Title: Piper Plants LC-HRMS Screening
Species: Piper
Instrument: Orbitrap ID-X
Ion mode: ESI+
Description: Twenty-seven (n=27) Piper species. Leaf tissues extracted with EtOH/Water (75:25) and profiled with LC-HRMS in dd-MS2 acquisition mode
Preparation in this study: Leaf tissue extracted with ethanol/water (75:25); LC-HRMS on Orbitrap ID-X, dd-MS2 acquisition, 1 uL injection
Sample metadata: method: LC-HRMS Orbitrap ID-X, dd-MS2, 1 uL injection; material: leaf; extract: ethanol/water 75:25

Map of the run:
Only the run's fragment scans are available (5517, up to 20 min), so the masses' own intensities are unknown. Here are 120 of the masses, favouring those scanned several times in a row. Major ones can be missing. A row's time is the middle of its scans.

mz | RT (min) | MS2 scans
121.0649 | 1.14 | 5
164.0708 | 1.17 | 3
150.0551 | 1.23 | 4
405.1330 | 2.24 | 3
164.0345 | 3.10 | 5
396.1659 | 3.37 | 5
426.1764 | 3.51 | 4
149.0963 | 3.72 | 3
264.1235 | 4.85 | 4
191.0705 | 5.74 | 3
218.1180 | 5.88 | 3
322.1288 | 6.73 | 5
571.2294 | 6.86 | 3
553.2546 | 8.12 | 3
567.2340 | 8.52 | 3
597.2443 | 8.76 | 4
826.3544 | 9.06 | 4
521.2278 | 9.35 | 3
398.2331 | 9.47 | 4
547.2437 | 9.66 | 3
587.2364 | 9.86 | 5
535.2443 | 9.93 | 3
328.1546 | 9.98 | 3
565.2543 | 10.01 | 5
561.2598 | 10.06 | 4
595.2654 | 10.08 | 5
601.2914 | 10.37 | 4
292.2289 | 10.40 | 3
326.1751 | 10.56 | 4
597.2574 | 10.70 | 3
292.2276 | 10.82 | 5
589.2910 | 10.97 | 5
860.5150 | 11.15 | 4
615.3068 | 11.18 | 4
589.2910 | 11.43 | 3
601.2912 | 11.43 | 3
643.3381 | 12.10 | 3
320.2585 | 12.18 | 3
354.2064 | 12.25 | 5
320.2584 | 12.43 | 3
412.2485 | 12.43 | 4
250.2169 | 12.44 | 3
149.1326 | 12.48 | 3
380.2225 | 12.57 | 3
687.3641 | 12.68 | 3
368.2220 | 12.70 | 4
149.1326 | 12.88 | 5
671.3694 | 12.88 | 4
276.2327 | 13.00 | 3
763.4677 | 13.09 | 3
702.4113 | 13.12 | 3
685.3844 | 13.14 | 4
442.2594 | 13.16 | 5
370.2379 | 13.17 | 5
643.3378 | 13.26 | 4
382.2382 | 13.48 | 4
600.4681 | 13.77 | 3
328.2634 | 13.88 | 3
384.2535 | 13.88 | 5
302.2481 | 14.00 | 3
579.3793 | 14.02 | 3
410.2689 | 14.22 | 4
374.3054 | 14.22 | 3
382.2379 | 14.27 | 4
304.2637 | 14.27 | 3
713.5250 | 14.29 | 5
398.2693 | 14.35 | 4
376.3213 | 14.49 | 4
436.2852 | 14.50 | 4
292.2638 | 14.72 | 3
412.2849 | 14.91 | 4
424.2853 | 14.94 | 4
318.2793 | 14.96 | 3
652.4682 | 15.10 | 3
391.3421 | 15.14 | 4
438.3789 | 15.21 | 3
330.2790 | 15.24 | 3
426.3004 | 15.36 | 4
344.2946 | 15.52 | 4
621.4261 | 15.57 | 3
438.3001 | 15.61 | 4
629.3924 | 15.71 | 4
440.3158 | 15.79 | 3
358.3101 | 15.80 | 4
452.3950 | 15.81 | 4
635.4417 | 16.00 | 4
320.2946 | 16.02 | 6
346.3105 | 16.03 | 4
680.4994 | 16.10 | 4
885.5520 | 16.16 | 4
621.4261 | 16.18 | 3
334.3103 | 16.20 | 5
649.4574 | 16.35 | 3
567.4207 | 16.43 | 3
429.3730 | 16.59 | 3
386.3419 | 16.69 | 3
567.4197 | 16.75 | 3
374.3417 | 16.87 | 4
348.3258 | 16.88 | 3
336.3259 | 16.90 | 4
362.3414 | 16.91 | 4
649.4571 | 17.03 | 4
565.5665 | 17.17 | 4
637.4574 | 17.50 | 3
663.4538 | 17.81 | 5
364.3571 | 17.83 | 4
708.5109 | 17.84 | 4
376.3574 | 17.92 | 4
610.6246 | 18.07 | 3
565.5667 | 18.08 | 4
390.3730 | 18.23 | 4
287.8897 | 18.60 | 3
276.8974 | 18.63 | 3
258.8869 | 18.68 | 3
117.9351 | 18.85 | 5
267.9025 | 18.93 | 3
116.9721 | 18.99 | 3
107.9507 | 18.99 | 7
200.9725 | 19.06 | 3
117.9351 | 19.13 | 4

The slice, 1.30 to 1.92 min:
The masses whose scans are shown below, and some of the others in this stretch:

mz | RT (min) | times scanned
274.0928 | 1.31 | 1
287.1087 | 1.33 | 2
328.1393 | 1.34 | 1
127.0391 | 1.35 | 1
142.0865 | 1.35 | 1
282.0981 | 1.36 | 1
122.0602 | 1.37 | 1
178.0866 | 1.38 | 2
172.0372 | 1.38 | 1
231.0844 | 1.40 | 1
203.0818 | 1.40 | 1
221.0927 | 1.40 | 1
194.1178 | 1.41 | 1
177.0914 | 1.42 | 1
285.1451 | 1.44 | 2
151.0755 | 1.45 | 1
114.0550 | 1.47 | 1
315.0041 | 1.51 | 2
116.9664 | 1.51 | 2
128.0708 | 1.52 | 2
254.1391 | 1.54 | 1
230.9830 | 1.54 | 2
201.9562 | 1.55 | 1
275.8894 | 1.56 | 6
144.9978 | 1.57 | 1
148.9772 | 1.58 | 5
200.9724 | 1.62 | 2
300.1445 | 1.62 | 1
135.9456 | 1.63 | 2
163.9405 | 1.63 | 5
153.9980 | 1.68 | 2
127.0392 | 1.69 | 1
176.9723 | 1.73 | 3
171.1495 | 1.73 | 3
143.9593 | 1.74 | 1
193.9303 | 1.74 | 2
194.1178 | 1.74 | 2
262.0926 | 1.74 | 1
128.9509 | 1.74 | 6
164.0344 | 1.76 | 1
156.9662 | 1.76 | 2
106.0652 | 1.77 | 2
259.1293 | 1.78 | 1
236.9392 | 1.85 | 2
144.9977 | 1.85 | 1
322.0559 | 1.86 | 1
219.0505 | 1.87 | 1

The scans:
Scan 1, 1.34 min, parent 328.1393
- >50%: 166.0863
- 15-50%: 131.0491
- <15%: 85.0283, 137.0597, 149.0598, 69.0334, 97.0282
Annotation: The ion is C15H22NO7+. Confidence 0.99.
Peaks: 69.0334 = C4H5O+; 85.0283 = C4H5O2+; 131.0491 = C9H7O+; 137.0597 = C8H9O2+; 149.0598 = C9H9O2+; 166.0863 = C9H12NO2+

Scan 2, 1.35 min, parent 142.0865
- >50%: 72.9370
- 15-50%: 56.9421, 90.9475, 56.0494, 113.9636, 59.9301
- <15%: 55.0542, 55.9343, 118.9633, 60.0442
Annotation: Tentative composition C7H12NO2+. Much of the strong signal is not assigned to this ion.

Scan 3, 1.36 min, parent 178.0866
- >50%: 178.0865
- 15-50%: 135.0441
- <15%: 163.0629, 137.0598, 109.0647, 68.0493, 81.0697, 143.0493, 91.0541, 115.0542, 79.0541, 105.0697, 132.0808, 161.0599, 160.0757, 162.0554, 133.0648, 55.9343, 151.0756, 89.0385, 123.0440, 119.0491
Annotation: The ion is C10H12NO2+. Confidence 1.00.
Peaks: 68.0493 = C4H6N+; 79.0541 = C6H7+ (loss of C4H5NO2); 81.0697 = C6H9+ (loss of C4H3NO2); 89.0385 = C7H5+ (loss of C3H7NO2); 91.0541 = C7H7+ (loss of C3H5NO2); 105.0697 = C8H9+ (loss of C2H3NO2); 109.0647 = C7H9O+ (loss of C3H3NO); 115.0542 = C9H7+ (loss of CH5NO2); 119.0491 = C8H7O+ (loss of C2H5NO); 123.0440 = C7H7O2+ (loss of C3H5N); 132.0808 = C9H10N+ (loss of CH2O2); 133.0648 = C9H9O+ (loss of CH3NO); 135.0441 = C8H7O2+ (loss of C2H5N); 137.0598 = C8H9O2+ (loss of C2H3N); 143.0493 = C10H7O+ (loss of H2O + NH3); 151.0756 = C9H11O2+ (loss of HCN); 160.0757 = C10H10NO+ (loss of H2O); 161.0599 = C10H9O2+ (loss of NH3); 162.0554 = C9H8NO2+ (loss of CH4); 163.0629 = C9H9NO2+•; 178.0865 = C10H12NO2+ precursor

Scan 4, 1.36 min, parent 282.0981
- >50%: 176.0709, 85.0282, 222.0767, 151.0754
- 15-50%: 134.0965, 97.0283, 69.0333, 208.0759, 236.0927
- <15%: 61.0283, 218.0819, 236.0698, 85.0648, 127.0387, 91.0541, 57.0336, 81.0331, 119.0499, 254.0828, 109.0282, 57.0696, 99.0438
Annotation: C13H16NO6+; most likely C13H15NO6 as [M+H]+. No structure assigned. Confidence 0.92.
Peaks: 57.0336 = C3H5O+; 57.0696 = C4H9+; 61.0283 = C2H5O2+; 69.0333 = C4H5O+; 81.0331 = C5H5O+; 85.0282 = C4H5O2+; 85.0648 = C5H9O+; 91.0541 = C7H7+; 97.0283 = C5H5O2+; 99.0438 = C5H7O2+; 109.0282 = C6H5O2+; 119.0499 = C8H7O+; 127.0387 = C6H7O3+; 134.0965 = C9H12N+; 151.0754 = C9H11O2+; 176.0709 = C10H10NO2+; 218.0819 = C12H12NO3+ (loss of CH2O2 + H2O); 222.0767 = C11H12NO4+ (loss of C2H4O2)

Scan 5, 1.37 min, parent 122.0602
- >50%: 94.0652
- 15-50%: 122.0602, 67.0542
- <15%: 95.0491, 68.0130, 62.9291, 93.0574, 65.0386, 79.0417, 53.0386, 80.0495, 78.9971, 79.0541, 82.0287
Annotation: The ion is C7H8NO+. Confidence 1.00.
Peaks: 53.0386 = C4H5+ (loss of C3H3NO); 65.0386 = C5H5+ (loss of C2H3NO); 67.0542 = C5H7+ (loss of C2HNO); 68.0130 = C3H2NO+ (loss of C4H6); 94.0652 = C6H8N+ (loss of CO); 95.0491 = C6H7O+ (loss of HCN); 122.0602 = C7H8NO+ precursor

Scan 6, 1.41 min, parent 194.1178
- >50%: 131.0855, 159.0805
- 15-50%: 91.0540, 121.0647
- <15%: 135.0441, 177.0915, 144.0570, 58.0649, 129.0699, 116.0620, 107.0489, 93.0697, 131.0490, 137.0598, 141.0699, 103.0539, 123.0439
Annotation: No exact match. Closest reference: Salsolinol, CC1NCCc2cc(O)c(O)cc21 ([M+H]+ 180.1019), shifted by +14.0157 (+CH2). 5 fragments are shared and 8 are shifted. Formula C11H15NO2, [M+H]+. Probably one more CH2 (methylated form or homolog); the site is not known. The scaffold is a hypothesis.
Peaks: 91.0540 = C7H7+; 93.0697 = C7H9+; 107.0489 = C7H7O+ (loss of C4H9NO); 121.0647 = C8H9O+ (loss of C3H7NO); 123.0439 = C7H7O2+ (loss of C4H9N); 129.0699 = C10H9+; 131.0855 = C10H11+ (loss of CH5NO2); 135.0441 = C8H7O2+ (loss of C3H9N); 137.0598 = C8H9O2+ (loss of C3H7N); 141.0699 = C11H9+ (loss of 2 H2O + NH3); 159.0805 = C11H11O+ (loss of H2O + NH3); 177.0915 = C11H13O2+ (loss of NH3)

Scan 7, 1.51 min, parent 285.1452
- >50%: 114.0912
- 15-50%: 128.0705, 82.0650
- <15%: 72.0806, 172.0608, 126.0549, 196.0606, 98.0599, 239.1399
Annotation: Tentative composition C13H21N2O5+. Confidence 0.68. Class: Carboxylic acids and derivatives.
Peaks: 72.0806 = C4H10N+; 82.0650 = C5H8N+; 114.0912 = C6H12NO+; 126.0549 = C6H8NO2+; 128.0705 = C6H10NO2+; 172.0608 = C7H10NO4+

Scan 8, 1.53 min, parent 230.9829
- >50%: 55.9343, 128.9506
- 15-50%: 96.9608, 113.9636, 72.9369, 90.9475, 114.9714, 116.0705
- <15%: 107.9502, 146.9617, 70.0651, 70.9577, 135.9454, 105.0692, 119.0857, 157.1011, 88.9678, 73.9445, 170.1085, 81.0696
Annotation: Likely inorganic or metal-containing ion. Confidence 0.80.

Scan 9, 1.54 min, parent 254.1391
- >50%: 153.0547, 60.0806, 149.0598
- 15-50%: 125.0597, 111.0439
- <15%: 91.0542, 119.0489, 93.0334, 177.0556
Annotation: The ion is C13H20NO4+. Confidence 1.00.
Peaks: 60.0806 = C3H10N+; 91.0542 = C7H7+; 93.0334 = C6H5O+; 111.0439 = C6H7O2+; 119.0489 = C8H7O+; 125.0597 = C7H9O2+; 149.0598 = C9H9O2+; 153.0547 = C8H9O3+

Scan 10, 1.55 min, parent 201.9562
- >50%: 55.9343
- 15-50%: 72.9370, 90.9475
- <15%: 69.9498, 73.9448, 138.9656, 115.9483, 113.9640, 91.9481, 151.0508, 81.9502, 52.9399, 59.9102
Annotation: Likely inorganic or metal-containing ion. Confidence 0.80.

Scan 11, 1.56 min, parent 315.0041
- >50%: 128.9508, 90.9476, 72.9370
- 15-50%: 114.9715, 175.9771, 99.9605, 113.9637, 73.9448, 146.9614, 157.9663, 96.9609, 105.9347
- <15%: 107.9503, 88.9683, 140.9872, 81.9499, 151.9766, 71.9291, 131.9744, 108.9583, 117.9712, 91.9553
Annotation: Likely inorganic or metal-containing ion. Confidence 0.80.

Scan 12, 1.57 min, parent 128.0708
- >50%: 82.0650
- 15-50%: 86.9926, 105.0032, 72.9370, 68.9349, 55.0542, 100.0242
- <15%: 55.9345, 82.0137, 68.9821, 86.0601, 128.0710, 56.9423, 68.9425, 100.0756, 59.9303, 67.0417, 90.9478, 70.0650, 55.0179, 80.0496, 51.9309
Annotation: C6H10NO2+; most likely C6H9NO2 as [M+H]+. No structure assigned. Much of the strong signal is not assigned to this ion.

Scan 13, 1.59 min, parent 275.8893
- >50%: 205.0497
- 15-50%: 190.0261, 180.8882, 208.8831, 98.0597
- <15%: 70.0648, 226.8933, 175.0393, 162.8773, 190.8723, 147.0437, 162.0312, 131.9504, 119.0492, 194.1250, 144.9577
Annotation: By mass alone: 70.0648 C4H8N+. No formula scored well. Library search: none.

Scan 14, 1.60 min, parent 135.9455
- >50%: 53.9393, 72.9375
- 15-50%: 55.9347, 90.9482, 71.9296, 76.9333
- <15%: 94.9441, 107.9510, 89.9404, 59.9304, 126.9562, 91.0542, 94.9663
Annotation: Likely inorganic or metal-containing ion. Confidence 0.80.

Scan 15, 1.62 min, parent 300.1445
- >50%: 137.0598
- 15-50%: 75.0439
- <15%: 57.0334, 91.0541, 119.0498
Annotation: The ion is C14H22NO6+. Confidence 1.00.
Peaks: 57.0334 = C3H5O+; 75.0439 = C3H7O2+; 91.0541 = C7H7+; 119.0498 = C8H7O+; 137.0598 = C8H9O2+

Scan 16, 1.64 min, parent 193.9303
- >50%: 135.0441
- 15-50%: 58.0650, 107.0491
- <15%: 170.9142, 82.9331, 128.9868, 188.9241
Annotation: No formula scored well. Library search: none.

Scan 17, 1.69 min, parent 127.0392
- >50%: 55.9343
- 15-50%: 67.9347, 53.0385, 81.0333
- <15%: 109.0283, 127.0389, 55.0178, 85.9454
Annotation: The ion is C6H7O3+. Much of the strong signal is not assigned to this ion.

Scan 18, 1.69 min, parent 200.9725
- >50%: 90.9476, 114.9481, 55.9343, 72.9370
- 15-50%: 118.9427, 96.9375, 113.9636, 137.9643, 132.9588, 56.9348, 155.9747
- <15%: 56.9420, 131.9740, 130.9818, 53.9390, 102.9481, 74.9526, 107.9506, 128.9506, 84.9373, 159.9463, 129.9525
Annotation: Likely inorganic or metal-containing ion. Confidence 0.80.

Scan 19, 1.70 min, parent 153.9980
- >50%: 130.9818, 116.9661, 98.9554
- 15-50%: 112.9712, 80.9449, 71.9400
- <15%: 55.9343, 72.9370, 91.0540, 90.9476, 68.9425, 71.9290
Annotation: Likely inorganic or metal-containing ion. Confidence 0.80.

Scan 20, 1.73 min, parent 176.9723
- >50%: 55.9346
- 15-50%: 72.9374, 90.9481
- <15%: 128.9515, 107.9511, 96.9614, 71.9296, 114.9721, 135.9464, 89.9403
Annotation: Likely inorganic or metal-containing ion. Confidence 0.80.

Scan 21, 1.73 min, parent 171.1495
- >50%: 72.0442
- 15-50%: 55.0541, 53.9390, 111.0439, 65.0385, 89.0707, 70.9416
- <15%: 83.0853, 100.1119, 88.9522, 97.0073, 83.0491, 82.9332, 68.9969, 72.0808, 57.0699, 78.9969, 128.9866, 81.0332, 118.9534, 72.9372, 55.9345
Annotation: C9H19N2O+; most likely C9H18N2O as [M+H]+. No structure assigned. Confidence 0.86.
Peaks: 55.0541 = C4H7+; 57.0699 = C4H9+; 65.0385 = C5H5+; 72.0442 = C3H6NO+ (loss of C6H13N); 72.0808 = C4H10N+ (loss of C5H9NO); 81.0332 = C5H5O+; 83.0491 = C5H7O+ (loss of C4H12N2); 83.0853 = C6H11+ (loss of C3H8N2O); 89.0707 = C3H9N2O+ (loss of C6H10); 100.1119 = C6H14N+ (loss of C3H5NO)
Possible structures for C9H18N2O [M+H]+ (probability): 3-Cyclohexyl-1,1-dimethylurea, CN(C)C(=O)NC1CCCCC1 (0.42); not listed (0.58)

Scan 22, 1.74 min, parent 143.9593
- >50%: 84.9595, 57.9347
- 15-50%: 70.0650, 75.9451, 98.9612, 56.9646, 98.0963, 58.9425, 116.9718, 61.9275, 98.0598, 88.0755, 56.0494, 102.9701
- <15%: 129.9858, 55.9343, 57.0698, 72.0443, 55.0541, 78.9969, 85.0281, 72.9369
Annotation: Likely inorganic or metal-containing ion. Confidence 0.80.

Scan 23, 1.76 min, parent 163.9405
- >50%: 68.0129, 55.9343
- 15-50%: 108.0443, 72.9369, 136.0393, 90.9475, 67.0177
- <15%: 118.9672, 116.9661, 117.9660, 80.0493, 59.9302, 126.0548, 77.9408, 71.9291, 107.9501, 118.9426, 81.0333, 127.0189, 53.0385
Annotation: Reads as iron adduct ion (FeC2H4O5+). Confidence 0.79.

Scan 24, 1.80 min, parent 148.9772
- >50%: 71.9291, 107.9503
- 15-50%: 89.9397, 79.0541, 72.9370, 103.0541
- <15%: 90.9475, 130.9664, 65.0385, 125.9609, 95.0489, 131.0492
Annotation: Likely inorganic or metal-containing ion. Confidence 0.80.

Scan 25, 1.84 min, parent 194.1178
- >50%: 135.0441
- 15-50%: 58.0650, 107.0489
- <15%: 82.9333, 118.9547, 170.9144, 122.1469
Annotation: [M]+ of C11H16NO2; a weak lead is (4-carboxyphenyl)methyl-trimethylazanium, C[N+](C)(C)Cc1ccc(C(=O)O)cc1 or something close to it. Confidence 0.52.
Peaks: 58.0650 = C3H8N+; 107.0489 = C7H7O+ (loss of C4H9NO); 135.0441 = C8H7O2+ (loss of C3H9N)
Possible structures for C11H16NO2 [M]+ (probability): (4-carboxyphenyl)methyl-trimethylazanium, C[N+](C)(C)Cc1ccc(C(=O)O)cc1 (0.34); (3-carboxyphenyl)methyl-trimethylazanium, C[N+](C)(C)Cc1cccc(C(=O)O)c1 (0.06); not listed (0.60)

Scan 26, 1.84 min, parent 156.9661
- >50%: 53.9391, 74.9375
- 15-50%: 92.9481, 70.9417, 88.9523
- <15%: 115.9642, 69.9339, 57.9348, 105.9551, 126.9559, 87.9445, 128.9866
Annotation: Likely inorganic or metal-containing ion. Confidence 0.80.

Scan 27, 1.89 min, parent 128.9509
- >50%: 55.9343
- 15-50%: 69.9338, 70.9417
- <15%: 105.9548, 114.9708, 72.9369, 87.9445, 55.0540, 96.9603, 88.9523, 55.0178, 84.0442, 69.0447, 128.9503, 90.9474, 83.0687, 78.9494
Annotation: Likely inorganic or metal-containing ion. Confidence 0.80.

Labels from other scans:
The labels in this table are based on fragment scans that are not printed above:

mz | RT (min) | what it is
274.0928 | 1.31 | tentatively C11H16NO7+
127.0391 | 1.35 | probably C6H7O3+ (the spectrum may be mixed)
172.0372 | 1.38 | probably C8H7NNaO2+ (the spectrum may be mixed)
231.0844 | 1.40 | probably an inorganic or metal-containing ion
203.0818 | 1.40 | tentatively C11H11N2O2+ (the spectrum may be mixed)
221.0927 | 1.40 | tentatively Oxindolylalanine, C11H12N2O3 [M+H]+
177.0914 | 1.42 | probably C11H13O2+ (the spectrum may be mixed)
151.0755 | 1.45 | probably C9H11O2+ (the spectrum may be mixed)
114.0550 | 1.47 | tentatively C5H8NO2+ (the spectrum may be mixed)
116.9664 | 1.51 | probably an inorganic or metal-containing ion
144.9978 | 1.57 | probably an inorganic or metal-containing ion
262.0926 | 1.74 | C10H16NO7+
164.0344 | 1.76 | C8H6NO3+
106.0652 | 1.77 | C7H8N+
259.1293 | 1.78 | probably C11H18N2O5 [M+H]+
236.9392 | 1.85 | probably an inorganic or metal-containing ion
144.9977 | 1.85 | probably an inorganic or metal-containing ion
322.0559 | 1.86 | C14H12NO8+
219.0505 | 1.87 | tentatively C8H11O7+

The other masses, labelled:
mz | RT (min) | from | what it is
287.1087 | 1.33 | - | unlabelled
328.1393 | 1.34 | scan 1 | C15H22NO7+
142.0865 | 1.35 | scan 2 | tentatively C7H12NO2+ (the spectrum may be mixed)
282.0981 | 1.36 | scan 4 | probably C13H15NO6 [M+H]+
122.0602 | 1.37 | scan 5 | C7H8NO+
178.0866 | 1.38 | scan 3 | C10H12NO2+
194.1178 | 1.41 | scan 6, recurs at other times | probably C11H15NO2 [M+H]+ (perhaps background, or a peak's tail)
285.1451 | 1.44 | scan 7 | tentatively C13H21N2O5+
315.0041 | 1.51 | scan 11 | probably an inorganic or metal-containing ion
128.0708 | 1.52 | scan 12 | probably C6H9NO2 [M+H]+ (the spectrum may be mixed)
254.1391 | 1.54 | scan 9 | C13H20NO4+
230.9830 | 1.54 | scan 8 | probably an inorganic or metal-containing ion
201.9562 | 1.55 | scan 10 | probably an inorganic or metal-containing ion
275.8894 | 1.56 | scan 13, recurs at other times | unlabelled (perhaps background, or a peak's tail)
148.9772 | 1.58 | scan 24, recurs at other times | probably an inorganic or metal-containing ion (perhaps background, or a peak's tail)
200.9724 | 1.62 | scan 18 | probably an inorganic or metal-containing ion
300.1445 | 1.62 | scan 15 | C14H22NO6+
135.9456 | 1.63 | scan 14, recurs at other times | probably an inorganic or metal-containing ion (perhaps background, or a peak's tail)
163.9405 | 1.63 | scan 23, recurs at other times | probably an iron adduct ion (perhaps background, or a peak's tail)
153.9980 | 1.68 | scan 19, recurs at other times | probably an inorganic or metal-containing ion (perhaps background, or a peak's tail)
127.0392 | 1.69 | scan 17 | probably C6H7O3+ (the spectrum may be mixed)
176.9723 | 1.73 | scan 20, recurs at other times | probably an inorganic or metal-containing ion (perhaps background, or a peak's tail)
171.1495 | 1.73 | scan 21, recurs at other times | probably C9H18N2O [M+H]+ (perhaps background, or a peak's tail)
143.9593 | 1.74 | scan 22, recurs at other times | probably an inorganic or metal-containing ion (perhaps background, or a peak's tail)
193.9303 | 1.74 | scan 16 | unlabelled
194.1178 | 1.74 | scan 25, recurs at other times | tentatively (4-carboxyphenyl)methyl-trimethylazanium or an isomer, C11H16NO2 [M]+, usually a lab contaminant (perhaps background, or a peak's tail)
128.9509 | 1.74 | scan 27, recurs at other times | probably an inorganic or metal-containing ion (perhaps background, or a peak's tail)
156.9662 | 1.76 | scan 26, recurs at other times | probably an inorganic or metal-containing ion (perhaps background, or a peak's tail)